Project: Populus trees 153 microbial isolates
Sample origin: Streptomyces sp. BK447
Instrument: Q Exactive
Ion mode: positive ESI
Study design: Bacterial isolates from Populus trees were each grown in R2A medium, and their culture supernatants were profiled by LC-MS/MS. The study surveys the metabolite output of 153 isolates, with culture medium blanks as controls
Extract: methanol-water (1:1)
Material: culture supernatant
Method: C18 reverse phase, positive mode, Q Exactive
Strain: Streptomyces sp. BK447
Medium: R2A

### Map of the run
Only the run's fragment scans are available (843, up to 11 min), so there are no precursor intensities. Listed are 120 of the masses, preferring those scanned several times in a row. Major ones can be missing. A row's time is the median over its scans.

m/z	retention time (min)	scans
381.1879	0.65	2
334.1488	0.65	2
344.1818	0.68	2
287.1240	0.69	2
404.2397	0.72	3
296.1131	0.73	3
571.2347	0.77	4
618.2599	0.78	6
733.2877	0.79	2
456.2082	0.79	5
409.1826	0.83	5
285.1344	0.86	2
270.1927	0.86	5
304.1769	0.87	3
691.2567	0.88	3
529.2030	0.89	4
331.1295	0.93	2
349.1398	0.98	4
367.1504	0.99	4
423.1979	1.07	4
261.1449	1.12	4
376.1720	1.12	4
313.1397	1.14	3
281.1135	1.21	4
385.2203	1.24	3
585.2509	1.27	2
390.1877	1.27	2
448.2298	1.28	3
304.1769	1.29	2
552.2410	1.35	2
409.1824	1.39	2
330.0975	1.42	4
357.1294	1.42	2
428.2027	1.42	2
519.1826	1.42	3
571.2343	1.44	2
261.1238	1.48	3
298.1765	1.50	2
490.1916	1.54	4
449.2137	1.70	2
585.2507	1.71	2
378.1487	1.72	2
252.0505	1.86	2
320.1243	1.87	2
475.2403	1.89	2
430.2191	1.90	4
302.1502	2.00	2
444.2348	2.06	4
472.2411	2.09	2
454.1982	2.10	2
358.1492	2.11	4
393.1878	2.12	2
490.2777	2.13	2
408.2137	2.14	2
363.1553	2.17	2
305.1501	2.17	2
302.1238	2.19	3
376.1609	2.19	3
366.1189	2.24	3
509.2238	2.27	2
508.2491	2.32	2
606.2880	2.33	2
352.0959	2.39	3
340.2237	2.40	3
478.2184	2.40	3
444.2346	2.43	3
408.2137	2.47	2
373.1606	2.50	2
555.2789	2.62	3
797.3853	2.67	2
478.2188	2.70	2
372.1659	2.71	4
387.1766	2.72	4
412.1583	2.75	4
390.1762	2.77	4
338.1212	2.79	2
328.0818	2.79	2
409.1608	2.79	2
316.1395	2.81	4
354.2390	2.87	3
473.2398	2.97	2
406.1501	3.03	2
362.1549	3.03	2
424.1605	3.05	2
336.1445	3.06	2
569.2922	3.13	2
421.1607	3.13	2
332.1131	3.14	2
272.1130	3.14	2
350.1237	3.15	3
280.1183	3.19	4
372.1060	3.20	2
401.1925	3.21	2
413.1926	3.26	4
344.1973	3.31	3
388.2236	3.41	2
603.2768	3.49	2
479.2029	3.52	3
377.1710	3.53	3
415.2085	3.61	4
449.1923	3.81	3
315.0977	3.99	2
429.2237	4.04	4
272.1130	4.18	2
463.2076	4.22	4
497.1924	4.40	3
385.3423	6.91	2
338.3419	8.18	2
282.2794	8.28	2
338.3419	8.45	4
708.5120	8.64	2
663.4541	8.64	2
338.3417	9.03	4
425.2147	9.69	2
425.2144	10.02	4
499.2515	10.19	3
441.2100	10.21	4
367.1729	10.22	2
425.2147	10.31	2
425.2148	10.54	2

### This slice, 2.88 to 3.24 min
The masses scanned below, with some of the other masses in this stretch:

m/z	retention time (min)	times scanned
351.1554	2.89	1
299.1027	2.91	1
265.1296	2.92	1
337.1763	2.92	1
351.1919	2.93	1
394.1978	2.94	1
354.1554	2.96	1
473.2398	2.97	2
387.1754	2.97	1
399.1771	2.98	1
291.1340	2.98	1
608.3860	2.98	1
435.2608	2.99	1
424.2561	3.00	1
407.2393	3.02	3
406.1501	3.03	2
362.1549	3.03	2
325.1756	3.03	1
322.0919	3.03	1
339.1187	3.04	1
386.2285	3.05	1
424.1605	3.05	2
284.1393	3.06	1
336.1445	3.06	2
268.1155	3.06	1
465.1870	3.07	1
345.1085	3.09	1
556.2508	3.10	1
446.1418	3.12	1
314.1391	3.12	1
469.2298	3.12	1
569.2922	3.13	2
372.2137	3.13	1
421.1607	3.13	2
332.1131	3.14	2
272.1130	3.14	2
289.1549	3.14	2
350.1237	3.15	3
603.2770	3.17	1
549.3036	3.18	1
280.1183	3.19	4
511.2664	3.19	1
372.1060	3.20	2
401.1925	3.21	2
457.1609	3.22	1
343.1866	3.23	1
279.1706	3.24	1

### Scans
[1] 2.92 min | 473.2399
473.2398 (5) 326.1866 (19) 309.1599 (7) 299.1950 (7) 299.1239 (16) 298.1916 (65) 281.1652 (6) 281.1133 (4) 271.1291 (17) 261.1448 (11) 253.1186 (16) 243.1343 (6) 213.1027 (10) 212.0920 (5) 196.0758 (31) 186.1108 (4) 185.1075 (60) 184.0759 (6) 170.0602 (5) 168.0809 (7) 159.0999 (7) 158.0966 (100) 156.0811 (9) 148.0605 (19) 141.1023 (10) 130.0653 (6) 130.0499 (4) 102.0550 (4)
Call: Ion C24H33N4O6+, likely [M+H]+ of C24H32N4O6; structure open. Confidence 0.98.
Peaks: 473.2398 = precursor; 326.1866 = C19H24N3O2+ loss of C5H9NO4; 309.1599 = C19H21N2O2+ loss of C5H12N2O4; 299.1239 = C13H19N2O6+ loss of C11H14N2; 298.1916 = C18H24N3O+ loss of C6H9NO5; 281.1652 = C18H21N2O+ loss of C6H12N2O5; 271.1291 = C12H19N2O5+; 261.1448 = C11H21N2O5+; 253.1186 = C12H17N2O4+; 243.1343 = C11H19N2O4+; 213.1027 = C13H13N2O+; 212.0920 = C10H14NO4+; 196.0758 = C13H10NO+; 185.1075 = C12H13N2+; 184.0759 = C12H10NO+; 170.0602 = C11H8NO+; 168.0809 = C12H10N+; 158.0966 = C11H12N+; 156.0811 = C11H10N+; 148.0605 = C5H10NO4+; 141.1023 = C7H13N2O+; 130.0653 = C9H8N+

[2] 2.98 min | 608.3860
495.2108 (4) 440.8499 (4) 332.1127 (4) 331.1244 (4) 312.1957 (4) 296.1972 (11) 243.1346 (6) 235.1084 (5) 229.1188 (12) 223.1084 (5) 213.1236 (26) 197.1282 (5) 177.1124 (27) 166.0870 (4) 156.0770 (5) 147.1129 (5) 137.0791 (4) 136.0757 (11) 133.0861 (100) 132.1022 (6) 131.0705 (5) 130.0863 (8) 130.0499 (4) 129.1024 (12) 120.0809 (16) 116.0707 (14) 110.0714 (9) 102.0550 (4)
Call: [M+NH4]+ of C26H54O14, probably HO-PEG13-OH, OCCOCCOCCOCCOCCOCCOCCOCCOCCOCCOCCOCCOCCO. A better scan would help confirm this. Confidence 0.78.
Peaks: 331.1244 = C11H23O11+; 312.1957 = C20H26NO2+; 177.1124 = C8H17O4+ (*CCOCCOCCOCCO); 166.0870 = C9H12NO2+; 133.0861 = C6H13O3+ (*CCOCCOCCO); 131.0705 = C6H11O3+
Chance of each structure for C26H54O14 [M+NH4]+: HO-PEG13-OH, OCCOCCOCCOCCOCCOCCOCCOCCOCCOCCOCCOCCOCCO: 0.78; none of these: 0.22

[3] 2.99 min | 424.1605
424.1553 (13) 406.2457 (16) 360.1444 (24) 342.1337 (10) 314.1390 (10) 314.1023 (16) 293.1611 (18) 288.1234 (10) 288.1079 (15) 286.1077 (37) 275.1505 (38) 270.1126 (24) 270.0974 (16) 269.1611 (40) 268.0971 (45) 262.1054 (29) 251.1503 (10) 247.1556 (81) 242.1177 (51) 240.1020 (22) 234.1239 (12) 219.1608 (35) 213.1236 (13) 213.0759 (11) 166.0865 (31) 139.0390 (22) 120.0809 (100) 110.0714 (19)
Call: Ion C20H26NO9+, likely [M+H]+ of C20H25NO9; structure open. Confidence 0.85. Likely class: Carboxylic acids and derivatives.
Peaks: 360.1444 = C19H22NO6+ loss of CH2O2 + H2O; 342.1337 = C19H20NO5+; 314.1390 = C18H20NO4+ loss of C2H6O5; 314.1023 = C17H16NO5+; 288.1234 = C16H18NO4+ loss of C4H8O5; 288.1079 = C12H18NO7+ loss of C8H8O2; 286.1077 = C16H16NO4+ loss of C4H10O5; 270.1126 = C16H16NO3+ loss of C4H10O6; 270.0974 = C12H16NO6+ loss of C8H10O3; 242.1177 = C15H16NO2+ loss of C5H10O7; 240.1020 = C15H14NO2+ loss of C5H12O7; 213.0759 = C10H13O5+; 166.0865 = C9H12NO2+; 139.0390 = C7H7O3+

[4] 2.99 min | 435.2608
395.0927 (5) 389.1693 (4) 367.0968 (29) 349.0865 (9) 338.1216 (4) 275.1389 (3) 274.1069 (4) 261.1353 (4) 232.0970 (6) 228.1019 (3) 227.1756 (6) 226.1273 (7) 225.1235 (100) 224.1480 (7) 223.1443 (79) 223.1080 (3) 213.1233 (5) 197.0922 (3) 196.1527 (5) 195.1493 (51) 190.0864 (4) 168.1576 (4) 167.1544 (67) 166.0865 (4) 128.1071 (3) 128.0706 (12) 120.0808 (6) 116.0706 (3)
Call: Ion C22H35N4O5+, likely [M+H]+ of C22H34N4O5; structure open. Confidence 0.80.
Peaks: 261.1353 = C13H17N4O2+ loss of C9H18O3; 232.0970 = C13H14NO3+; 227.1756 = C12H23N2O2+; 225.1235 = C11H17N2O3+; 223.1443 = C12H19N2O2+; 213.1233 = C10H17N2O3+; 195.1493 = C11H19N2O+; 167.1544 = C10H19N2+; 166.0865 = C9H12NO2+; 128.0706 = C6H10NO2+

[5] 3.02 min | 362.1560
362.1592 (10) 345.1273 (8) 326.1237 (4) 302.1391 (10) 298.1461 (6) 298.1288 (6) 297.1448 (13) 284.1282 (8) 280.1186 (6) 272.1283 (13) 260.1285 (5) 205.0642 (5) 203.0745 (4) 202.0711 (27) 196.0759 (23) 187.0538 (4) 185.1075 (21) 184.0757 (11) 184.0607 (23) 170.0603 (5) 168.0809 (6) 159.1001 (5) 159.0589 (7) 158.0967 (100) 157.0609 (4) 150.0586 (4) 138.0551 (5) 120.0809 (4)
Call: Probably not a sample metabolite as such: calcium adduct ion, CaC14H30N2O4S+. Confidence 0.61.

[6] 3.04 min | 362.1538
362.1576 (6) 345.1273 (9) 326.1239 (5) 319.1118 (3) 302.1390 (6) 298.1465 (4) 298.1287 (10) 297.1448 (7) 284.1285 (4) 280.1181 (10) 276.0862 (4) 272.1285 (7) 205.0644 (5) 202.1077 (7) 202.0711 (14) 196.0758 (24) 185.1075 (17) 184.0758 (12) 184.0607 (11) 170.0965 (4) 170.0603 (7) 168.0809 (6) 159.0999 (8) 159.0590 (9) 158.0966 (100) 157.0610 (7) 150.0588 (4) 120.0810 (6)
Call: Ion C18H24N3O3S+, likely [M+H]+ of C18H23N3O3S; structure open. Confidence 0.95. Likely class: Carboxylic acids and derivatives.
Peaks: 362.1576 = precursor; 345.1273 = C18H21N2O3S+ loss of NH3; 284.1285 = C17H18NO3+ loss of CH6N2S; 272.1285 = C16H18NO3+ loss of C2H6N2S; 185.1075 = C12H13N2+ loss of C6H11NO3S; 170.0965 = C12H12N+ loss of C6H12N2O3S; 159.0590 = C6H11N2OS+; 158.0966 = C11H12N+; 157.0610 = C6H9N2O3+; 150.0588 = C5H12NO2S+
Chance of each structure for C18H23N3O3S [M+H]+: CSCCC(NC(=O)C1Cc2c([nH]c3ccccc23)C(C)N1)C(=O)O (in silico): 0.18; none of these: 0.82

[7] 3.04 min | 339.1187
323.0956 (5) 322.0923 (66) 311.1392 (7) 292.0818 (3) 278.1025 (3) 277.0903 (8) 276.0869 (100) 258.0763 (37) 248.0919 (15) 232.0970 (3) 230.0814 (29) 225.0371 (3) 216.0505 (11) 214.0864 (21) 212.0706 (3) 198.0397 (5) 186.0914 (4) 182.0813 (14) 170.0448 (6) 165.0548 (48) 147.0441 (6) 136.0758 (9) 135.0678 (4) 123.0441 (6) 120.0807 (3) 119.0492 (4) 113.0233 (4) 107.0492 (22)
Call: Composition C15H19N2O7+; not identified further. Confidence 1.00. Likely class: Carboxylic acids and derivatives.
Peaks: 322.0923 = C15H16NO7+ loss of NH3; 276.0869 = C14H14NO5+ loss of CH5NO2; 258.0763 = C14H12NO4+; 248.0919 = C13H14NO4+ loss of C2H5NO3; 230.0814 = C13H12NO3+ loss of C2H7NO4; 216.0505 = C8H10NO6+ loss of C7H9NO; 214.0864 = C13H12NO2+ loss of C2H7NO5; 198.0397 = C8H8NO5+ loss of C7H11NO2; 182.0813 = C9H12NO3+ loss of C6H7NO4; 170.0448 = C7H8NO4+ loss of C8H11NO3; 165.0548 = C9H9O3+ loss of C6H10N2O4; 147.0441 = C9H7O2+ loss of C6H12N2O5; 136.0758 = C8H10NO+; 123.0441 = C7H7O2+; 113.0233 = C5H5O3+; 107.0492 = C7H7O+

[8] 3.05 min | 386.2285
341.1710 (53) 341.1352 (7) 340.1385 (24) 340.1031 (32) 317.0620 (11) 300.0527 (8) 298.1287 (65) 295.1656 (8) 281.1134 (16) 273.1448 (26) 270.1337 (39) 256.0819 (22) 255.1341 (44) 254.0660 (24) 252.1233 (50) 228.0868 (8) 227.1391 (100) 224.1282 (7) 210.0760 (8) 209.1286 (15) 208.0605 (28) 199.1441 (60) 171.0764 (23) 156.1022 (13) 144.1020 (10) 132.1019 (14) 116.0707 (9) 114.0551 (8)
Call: Tentative composition C18H32N3O6+. Confidence 0.60.
Peaks: 341.1710 = C16H25N2O6+ loss of C2H7N; 298.1287 = C14H20NO6+ loss of C4H12N2; 295.1656 = C15H23N2O4+ loss of C3H9NO2; 273.1448 = C12H21N2O5+ loss of C6H11NO; 270.1337 = C13H20NO5+ loss of C5H12N2O; 256.0819 = C11H14NO6+ loss of C7H18N2; 255.1341 = C12H19N2O4+ loss of C6H13NO2; 252.1233 = C13H18NO4+ loss of C5H14N2O2; 228.0868 = C10H14NO5+ loss of C8H18N2O; 227.1391 = C11H19N2O3+ loss of C7H13NO3; 224.1282 = C12H18NO3+ loss of C6H14N2O3; 210.0760 = C10H12NO4+ loss of C8H20N2O2; 209.1286 = C11H17N2O2+ loss of C7H15NO4; 208.0605 = C10H10NO4+; 199.1441 = C10H19N2O2+ loss of C8H13NO4; 171.0764 = C7H11N2O3+; 156.1022 = C8H14NO2+; 144.1020 = C7H14NO2+; 132.1019 = C6H14NO2+; 116.0707 = C5H10NO2+; 114.0551 = C5H8NO2+

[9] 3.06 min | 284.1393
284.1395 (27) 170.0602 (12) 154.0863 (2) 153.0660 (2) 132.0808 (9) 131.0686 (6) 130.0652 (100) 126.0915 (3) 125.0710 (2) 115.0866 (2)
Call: C16H17N3O2, seen as [M+H]+. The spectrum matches cyclo(L-Trp-L-Pro), O=C1NC(Cc2c[nH]c3ccccc23)C(=O)N2CCCC12 (MSI level 2). Compound class: Organic acids and derivatives > Carboxylic acids and derivatives.
Peaks: 284.1395 = precursor; 170.0602 = C11H8NO+ loss of C5H10N2O; 153.0660 = C7H9N2O2+ (*C1NC(=O)C2CCCN2C1=O); 132.0808 = C9H10N+ (*Cc1c[nH]c2ccccc12); 130.0652 = C9H8N+ indolylmethyl (quinolinium); 125.0710 = C6H9N2O+ loss of C10H9NO; 115.0866 = C5H11N2O+ loss of C11H7NO

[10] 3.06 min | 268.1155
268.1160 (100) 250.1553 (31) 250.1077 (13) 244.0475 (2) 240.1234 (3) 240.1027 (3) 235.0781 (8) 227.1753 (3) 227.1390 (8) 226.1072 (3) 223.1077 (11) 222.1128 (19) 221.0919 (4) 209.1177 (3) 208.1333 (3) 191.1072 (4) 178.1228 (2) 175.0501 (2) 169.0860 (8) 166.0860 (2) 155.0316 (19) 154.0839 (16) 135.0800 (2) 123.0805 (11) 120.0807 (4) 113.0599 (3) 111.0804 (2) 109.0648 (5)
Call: Composition C11H19NNaO5+; not identified further. A better scan would help confirm this.

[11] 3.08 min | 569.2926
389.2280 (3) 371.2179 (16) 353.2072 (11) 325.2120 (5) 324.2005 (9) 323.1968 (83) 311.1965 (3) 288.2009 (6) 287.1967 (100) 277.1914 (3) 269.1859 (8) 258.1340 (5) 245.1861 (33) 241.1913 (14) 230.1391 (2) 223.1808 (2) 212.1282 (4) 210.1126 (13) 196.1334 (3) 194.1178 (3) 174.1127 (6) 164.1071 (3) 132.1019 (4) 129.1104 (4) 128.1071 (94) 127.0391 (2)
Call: Precursor loses C12H20O10 to 245.1861. Low-mass fragments fit 174.1127 C8H16NO3+, 128.1071 C7H14NO+.

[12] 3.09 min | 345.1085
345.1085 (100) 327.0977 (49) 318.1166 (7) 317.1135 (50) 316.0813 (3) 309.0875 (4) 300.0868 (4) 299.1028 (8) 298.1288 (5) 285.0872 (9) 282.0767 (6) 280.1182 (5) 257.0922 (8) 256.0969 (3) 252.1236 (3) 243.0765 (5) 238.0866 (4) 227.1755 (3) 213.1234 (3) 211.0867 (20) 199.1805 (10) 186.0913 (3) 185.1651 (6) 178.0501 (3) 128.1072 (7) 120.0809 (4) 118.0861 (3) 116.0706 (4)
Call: Tentative composition C17H17N2O6+. Confidence 0.79.
Peaks: 345.1085 = precursor; 327.0977 = C17H15N2O5+ loss of H2O; 317.1135 = C16H17N2O5+ loss of CO; 316.0813 = C16H14NO6+ loss of CH3N; 309.0875 = C17H13N2O4+ loss of 2 H2O; 300.0868 = C16H14NO5+ loss of CH3NO; 299.1028 = C16H15N2O4+ loss of CH2O2; 285.0872 = C15H13N2O4+ loss of C2H4O2; 282.0767 = C16H12NO4+ loss of CH5NO2; 257.0922 = C14H13N2O3+ loss of C3H4O3; 256.0969 = C15H14NO3+ loss of C2H3NO3; 243.0765 = C13H11N2O3+ loss of C4H6O3; 238.0866 = C15H12NO2+ loss of C2H5NO4; 211.0867 = C13H11N2O+ loss of C4H6O5; 186.0913 = C12H12NO+ loss of C5H5NO5; 178.0501 = C9H8NO3+ loss of C8H9NO3; 116.0706 = C5H10NO2+

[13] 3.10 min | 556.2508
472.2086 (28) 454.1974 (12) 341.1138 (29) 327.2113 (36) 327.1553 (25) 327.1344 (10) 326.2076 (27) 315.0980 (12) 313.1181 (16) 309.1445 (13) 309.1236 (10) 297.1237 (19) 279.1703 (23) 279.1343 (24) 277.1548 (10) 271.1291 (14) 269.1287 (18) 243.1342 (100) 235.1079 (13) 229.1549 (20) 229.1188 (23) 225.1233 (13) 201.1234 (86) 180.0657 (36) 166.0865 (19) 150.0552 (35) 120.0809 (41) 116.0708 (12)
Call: Ion C25H38N3O11+, likely [M+H]+ of C25H37N3O11; structure open. A better scan would help confirm this. Confidence 0.80.
Peaks: 472.2086 = C24H30N3O7+; 454.1974 = C24H28N3O6+; 327.1553 = C15H23N2O6+; 326.2076 = C16H28N3O4+; 309.1445 = C15H21N2O5+; 297.1237 = C17H17N2O3+; 279.1703 = C15H23N2O3+; 279.1343 = C14H19N2O4+; 277.1548 = C15H21N2O3+; 271.1291 = C12H19N2O5+; 269.1287 = C16H17N2O2+; 243.1342 = C11H19N2O4+; 235.1079 = C12H15N2O3+; 229.1549 = C11H21N2O3+; 229.1188 = C10H17N2O4+; 225.1233 = C11H17N2O3+; 201.1234 = C9H17N2O3+; 180.0657 = C9H10NO3+; 166.0865 = C9H12NO2+; 150.0552 = C8H8NO2+; 116.0708 = C5H10NO2+

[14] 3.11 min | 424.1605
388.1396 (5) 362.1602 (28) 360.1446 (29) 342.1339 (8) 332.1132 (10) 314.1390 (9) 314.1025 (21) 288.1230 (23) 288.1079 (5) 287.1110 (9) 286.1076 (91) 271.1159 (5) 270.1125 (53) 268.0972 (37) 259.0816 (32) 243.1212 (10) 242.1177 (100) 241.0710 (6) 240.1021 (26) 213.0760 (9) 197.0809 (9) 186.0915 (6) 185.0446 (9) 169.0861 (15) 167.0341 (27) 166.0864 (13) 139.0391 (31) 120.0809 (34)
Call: Ion C20H26NO9+, likely [M+H]+ of C20H25NO9; structure open. Confidence 0.88. Likely class: Carboxylic acids and derivatives.
Peaks: 388.1396 = C20H22NO7+ loss of 2 H2O; 362.1602 = C19H24NO6+ loss of CH2O3; 360.1446 = C19H22NO6+ loss of CH2O2 + H2O; 342.1339 = C19H20NO5+; 332.1132 = C17H18NO6+ loss of C3H8O3; 314.1390 = C18H20NO4+ loss of C2H6O5; 314.1025 = C17H16NO5+; 288.1230 = C16H18NO4+ loss of C4H8O5; 288.1079 = C12H18NO7+ loss of C8H8O2; 286.1076 = C16H16NO4+ loss of C4H10O5; 270.1125 = C16H16NO3+ loss of C4H10O6; 259.0816 = C11H15O7+ loss of C9H11NO2; 242.1177 = C15H16NO2+ loss of C5H10O7; 241.0710 = C11H13O6+ loss of C9H13NO3; 240.1021 = C15H14NO2+ loss of C5H12O7; 213.0760 = C10H13O5+; 197.0809 = C10H13O4+; 186.0915 = C12H12NO+; 185.0446 = C8H9O5+; 169.0861 = C9H13O3+; 167.0341 = C8H7O4+; 166.0864 = C9H12NO2+; 139.0391 = C7H7O3+

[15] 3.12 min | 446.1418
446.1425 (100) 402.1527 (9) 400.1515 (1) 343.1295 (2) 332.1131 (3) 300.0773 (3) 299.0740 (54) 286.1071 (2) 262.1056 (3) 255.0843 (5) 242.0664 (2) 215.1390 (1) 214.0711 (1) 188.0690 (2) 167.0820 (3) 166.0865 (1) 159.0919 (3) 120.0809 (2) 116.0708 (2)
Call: Comes out with scan 3, and together they fit one molecule, C20H25NO9, as [M+H]+ there and [M+Na]+ here. The ion is then C20H25NNaO9+.
Peaks: 446.1425 = precursor; 402.1527 = C19H25NNaO7+ loss of CO2; 332.1131 = C17H18NO6+ loss of C3H7NaO3; 299.0740 = C11H16NaO8+ loss of C9H9NO; 262.1056 = C12H17NNaO4+ loss of C8H8O5; 255.0843 = C10H16NaO6+ loss of C10H9NO3; 242.0664 = C10H12NO6+

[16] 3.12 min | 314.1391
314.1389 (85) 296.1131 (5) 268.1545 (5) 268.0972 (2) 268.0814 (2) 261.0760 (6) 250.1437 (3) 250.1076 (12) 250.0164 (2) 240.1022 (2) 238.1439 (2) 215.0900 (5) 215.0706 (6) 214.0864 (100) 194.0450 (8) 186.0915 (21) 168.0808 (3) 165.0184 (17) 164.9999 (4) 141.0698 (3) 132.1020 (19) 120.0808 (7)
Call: Tentative composition C18H20NO4+. Confidence 0.82.
Peaks: 314.1389 = precursor; 250.1076 = C13H16NO4+ loss of C5H4; 215.0706 = C13H11O3+ loss of C5H9NO; 214.0864 = C13H12NO2+ loss of C5H8O2; 194.0450 = C9H8NO4+ loss of C9H12; 186.0915 = C12H12NO+ loss of C6H8O3; 165.0184 = C8H5O4+ loss of C10H15N; 132.1020 = C6H14NO2+ loss of C12H6O2

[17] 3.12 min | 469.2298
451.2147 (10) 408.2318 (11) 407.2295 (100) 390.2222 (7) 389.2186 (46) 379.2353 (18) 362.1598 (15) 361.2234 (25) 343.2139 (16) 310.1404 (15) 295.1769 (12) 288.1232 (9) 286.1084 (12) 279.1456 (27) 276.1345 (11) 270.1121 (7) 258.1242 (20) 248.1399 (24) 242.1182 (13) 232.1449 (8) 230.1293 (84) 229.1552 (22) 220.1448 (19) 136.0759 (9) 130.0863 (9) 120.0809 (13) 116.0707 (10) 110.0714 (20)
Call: Low-mass fragments fit 136.0759 C8H10NO+, 130.0863 C6H12NO2+, 116.0707 C5H10NO2+, 110.0714 C5H8N3+. Commonly read as 110.0714 (histidine immonium), though other structures fit.

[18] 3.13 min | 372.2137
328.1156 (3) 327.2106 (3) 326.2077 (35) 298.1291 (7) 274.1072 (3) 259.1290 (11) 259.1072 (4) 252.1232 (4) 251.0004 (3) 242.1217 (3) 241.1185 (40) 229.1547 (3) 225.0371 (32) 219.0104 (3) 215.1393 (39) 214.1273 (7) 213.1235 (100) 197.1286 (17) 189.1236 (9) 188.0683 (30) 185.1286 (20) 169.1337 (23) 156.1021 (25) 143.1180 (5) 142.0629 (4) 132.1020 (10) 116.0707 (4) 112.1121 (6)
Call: Ion C17H30N3O6+, likely [M+H]+ of C17H29N3O6; structure open. Confidence 0.94.
Peaks: 326.2077 = C16H28N3O4+ loss of CH2O2; 298.1291 = C14H20NO6+ loss of C3H10N2; 259.1290 = C11H19N2O5+ loss of C6H11NO; 259.1072 = C14H15N2O3+; 241.1185 = C11H17N2O4+ loss of C6H13NO2; 215.1393 = C10H19N2O3+ loss of C7H11NO3; 213.1235 = C10H17N2O3+ loss of C7H13NO3; 197.1286 = C10H17N2O2+ loss of C7H13NO4; 189.1236 = C8H17N2O3+ loss of C9H13NO3; 185.1286 = C9H17N2O2+ loss of C8H13NO4; 169.1337 = C9H17N2O+; 156.1021 = C8H14NO2+; 143.1180 = C7H15N2O+; 132.1020 = C6H14NO2+; 116.0707 = C5H10NO2+; 112.1121 = C7H14N+

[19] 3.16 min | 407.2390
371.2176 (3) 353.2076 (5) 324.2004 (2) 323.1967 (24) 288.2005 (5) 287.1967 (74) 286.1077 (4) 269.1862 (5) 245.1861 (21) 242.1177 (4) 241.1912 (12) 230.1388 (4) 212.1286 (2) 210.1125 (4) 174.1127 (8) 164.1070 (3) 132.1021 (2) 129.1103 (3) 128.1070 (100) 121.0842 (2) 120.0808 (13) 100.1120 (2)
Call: Ion C18H35N2O8+, likely [M+H]+ of C18H34N2O8; structure open. Confidence 0.87.
Peaks: 353.2076 = C18H29N2O5+ loss of 3 H2O; 323.1967 = C17H27N2O4+; 287.1967 = C14H27N2O4+ loss of C4H8O4; 269.1862 = C14H25N2O3+ loss of C4H10O5; 245.1861 = C12H25N2O3+ loss of C6H10O5; 241.1912 = C13H25N2O2+ loss of C5H10O6; 230.1388 = C11H20NO4+ loss of C7H15NO4; 210.1125 = C11H16NO3+; 174.1127 = C8H16NO3+; 128.1070 = C7H14NO+

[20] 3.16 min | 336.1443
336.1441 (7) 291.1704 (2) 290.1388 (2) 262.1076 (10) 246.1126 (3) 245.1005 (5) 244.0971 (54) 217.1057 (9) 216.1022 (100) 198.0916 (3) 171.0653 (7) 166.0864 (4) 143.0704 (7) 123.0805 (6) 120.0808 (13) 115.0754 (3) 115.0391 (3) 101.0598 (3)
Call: Composition C17H22NO6+; not identified further. Confidence 0.97.
Peaks: 336.1441 = precursor; 262.1076 = C14H16NO4+ loss of C3H6O2; 244.0971 = C14H14NO3+ loss of C3H8O3; 216.1022 = C13H14NO2+ loss of C4H8O4; 171.0653 = C8H11O4+ loss of C9H11NO2; 166.0864 = C9H12NO2+ loss of C8H10O4; 143.0704 = C7H11O3+ loss of C10H11NO3; 123.0805 = C8H11O+

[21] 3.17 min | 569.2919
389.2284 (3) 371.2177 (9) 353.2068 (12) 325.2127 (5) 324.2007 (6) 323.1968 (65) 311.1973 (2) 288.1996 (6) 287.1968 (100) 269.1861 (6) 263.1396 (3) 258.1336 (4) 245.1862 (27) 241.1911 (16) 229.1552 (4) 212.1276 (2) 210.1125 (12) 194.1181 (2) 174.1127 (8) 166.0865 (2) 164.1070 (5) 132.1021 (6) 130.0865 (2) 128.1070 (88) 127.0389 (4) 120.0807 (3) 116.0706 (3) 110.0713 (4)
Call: Precursor loses C12H20O10 to 245.1862. Low-mass fragments fit 174.1127 C8H16NO3+, 164.1070 C10H14NO+, 132.1021 C6H14NO2+, 128.1070 C7H14NO+.

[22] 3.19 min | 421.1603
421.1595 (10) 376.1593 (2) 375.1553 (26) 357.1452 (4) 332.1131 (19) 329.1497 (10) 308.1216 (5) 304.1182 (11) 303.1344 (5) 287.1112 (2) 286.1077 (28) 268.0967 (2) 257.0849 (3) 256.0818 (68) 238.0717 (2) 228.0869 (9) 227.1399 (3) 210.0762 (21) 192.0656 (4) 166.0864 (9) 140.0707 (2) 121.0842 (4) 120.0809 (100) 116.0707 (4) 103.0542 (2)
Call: Ion C20H25N2O8+, likely [M+H]+ of C20H24N2O8; structure open. Confidence 0.86. Likely class: Carboxylic acids and derivatives.
Peaks: 421.1595 = precursor; 375.1553 = C19H23N2O6+ loss of CH2O2; 357.1452 = C19H21N2O5+ loss of CH2O2 + H2O; 332.1131 = C17H18NO6+ loss of C3H7NO2; 329.1497 = C18H21N2O4+ loss of C2H4O4; 304.1182 = C16H18NO5+ loss of C4H7NO3; 303.1344 = C16H19N2O4+ loss of C4H6O4; 286.1077 = C16H16NO4+ loss of C4H9NO4; 256.0818 = C11H14NO6+ loss of C9H11NO2; 228.0869 = C10H14NO5+ loss of C10H11NO3; 210.0762 = C10H12NO4+; 166.0864 = C9H12NO2+

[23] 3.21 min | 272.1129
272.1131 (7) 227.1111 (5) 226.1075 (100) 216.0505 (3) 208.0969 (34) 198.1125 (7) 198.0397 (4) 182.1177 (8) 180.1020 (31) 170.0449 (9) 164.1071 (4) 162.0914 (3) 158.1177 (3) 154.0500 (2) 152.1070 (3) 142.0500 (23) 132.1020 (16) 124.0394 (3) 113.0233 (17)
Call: Composition C12H18NO6+; not identified further. Confidence 1.00. Likely class: Carboxylic acids and derivatives.
Peaks: 272.1131 = precursor; 226.1075 = C11H16NO4+ loss of CH2O2; 208.0969 = C11H14NO3+ loss of CH2O2 + H2O; 198.1125 = C10H16NO3+ loss of C2H2O3; 198.0397 = C8H8NO5+ loss of C4H10O; 182.1177 = C10H16NO2+ loss of C2H2O4; 180.1020 = C10H14NO2+ loss of C2H4O4; 170.0449 = C7H8NO4+ loss of C5H10O2; 142.0500 = C6H8NO3+ loss of C6H10O3; 132.1020 = C6H14NO2+ loss of C6H4O4; 113.0233 = C5H5O3+ loss of C7H13NO3

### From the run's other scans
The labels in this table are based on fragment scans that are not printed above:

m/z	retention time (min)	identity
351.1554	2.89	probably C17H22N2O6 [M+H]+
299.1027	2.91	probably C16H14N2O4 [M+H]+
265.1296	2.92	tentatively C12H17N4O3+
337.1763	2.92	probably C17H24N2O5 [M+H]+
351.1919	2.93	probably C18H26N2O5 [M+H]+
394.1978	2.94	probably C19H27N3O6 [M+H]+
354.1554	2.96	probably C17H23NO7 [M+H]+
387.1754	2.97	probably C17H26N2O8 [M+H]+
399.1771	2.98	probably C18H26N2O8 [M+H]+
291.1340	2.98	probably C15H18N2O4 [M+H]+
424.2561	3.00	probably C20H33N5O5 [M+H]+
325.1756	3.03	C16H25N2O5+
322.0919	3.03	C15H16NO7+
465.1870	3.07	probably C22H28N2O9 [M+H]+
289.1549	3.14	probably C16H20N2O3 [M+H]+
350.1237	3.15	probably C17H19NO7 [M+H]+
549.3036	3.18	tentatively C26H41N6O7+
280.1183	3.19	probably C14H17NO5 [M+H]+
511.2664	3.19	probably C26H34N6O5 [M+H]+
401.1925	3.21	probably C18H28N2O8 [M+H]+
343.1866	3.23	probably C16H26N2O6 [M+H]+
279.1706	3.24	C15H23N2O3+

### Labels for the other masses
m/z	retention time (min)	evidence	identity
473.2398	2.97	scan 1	probably C24H32N4O6 [M+H]+
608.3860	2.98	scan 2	likely HO-PEG13-OH, C26H54O14 [M+NH4]+, usually a lab contaminant
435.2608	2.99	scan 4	probably C22H34N4O5 [M+H]+
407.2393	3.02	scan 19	probably C18H34N2O8 [M+H]+
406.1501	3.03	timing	probably [M+H-H2O]+ of the molecule that gives 424.1605 (C20H25NO9)
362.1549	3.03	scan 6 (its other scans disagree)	probably C18H23N3O3S [M+H]+
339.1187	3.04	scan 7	C15H19N2O7+
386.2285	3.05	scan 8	tentatively C18H32N3O6+
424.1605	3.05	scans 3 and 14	probably C20H25NO9 [M+H]+
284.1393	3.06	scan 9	putatively cyclo(L-Trp-L-Pro), C16H17N3O2 [M+H]+
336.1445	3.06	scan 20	C17H22NO6+
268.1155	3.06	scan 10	probably C11H19NNaO5+
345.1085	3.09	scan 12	tentatively C17H17N2O6+
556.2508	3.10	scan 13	probably C25H37N3O11 [M+H]+
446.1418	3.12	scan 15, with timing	probably [M+Na]+ of the molecule that gives 424.1605 (C20H25NO9)
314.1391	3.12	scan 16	tentatively C18H20NO4+
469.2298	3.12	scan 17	unknown
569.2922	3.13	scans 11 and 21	unknown
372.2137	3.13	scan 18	probably C17H29N3O6 [M+H]+
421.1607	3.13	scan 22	probably C20H24N2O8 [M+H]+
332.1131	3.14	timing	probably [M+H-H2O]+ of the molecule that gives 350.1237 (C17H19NO7)
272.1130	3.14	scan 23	C12H18NO6+
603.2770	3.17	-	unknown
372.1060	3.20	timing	probably [M+Na]+ of the molecule that gives 350.1237 (C17H19NO7)
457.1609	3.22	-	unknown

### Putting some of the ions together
- At 3.05 min, 3 masses probably come from one molecule, C20H25NO9: 424.1605 [M+H]+, 446.1418 [M+Na]+ and 406.1501 [M+H-H2O]+.
- At 3.15 min, 3 masses probably come from one molecule, C17H19NO7: 350.1237 [M+H]+, 372.1060 [M+Na]+ and 332.1131 [M+H-H2O]+.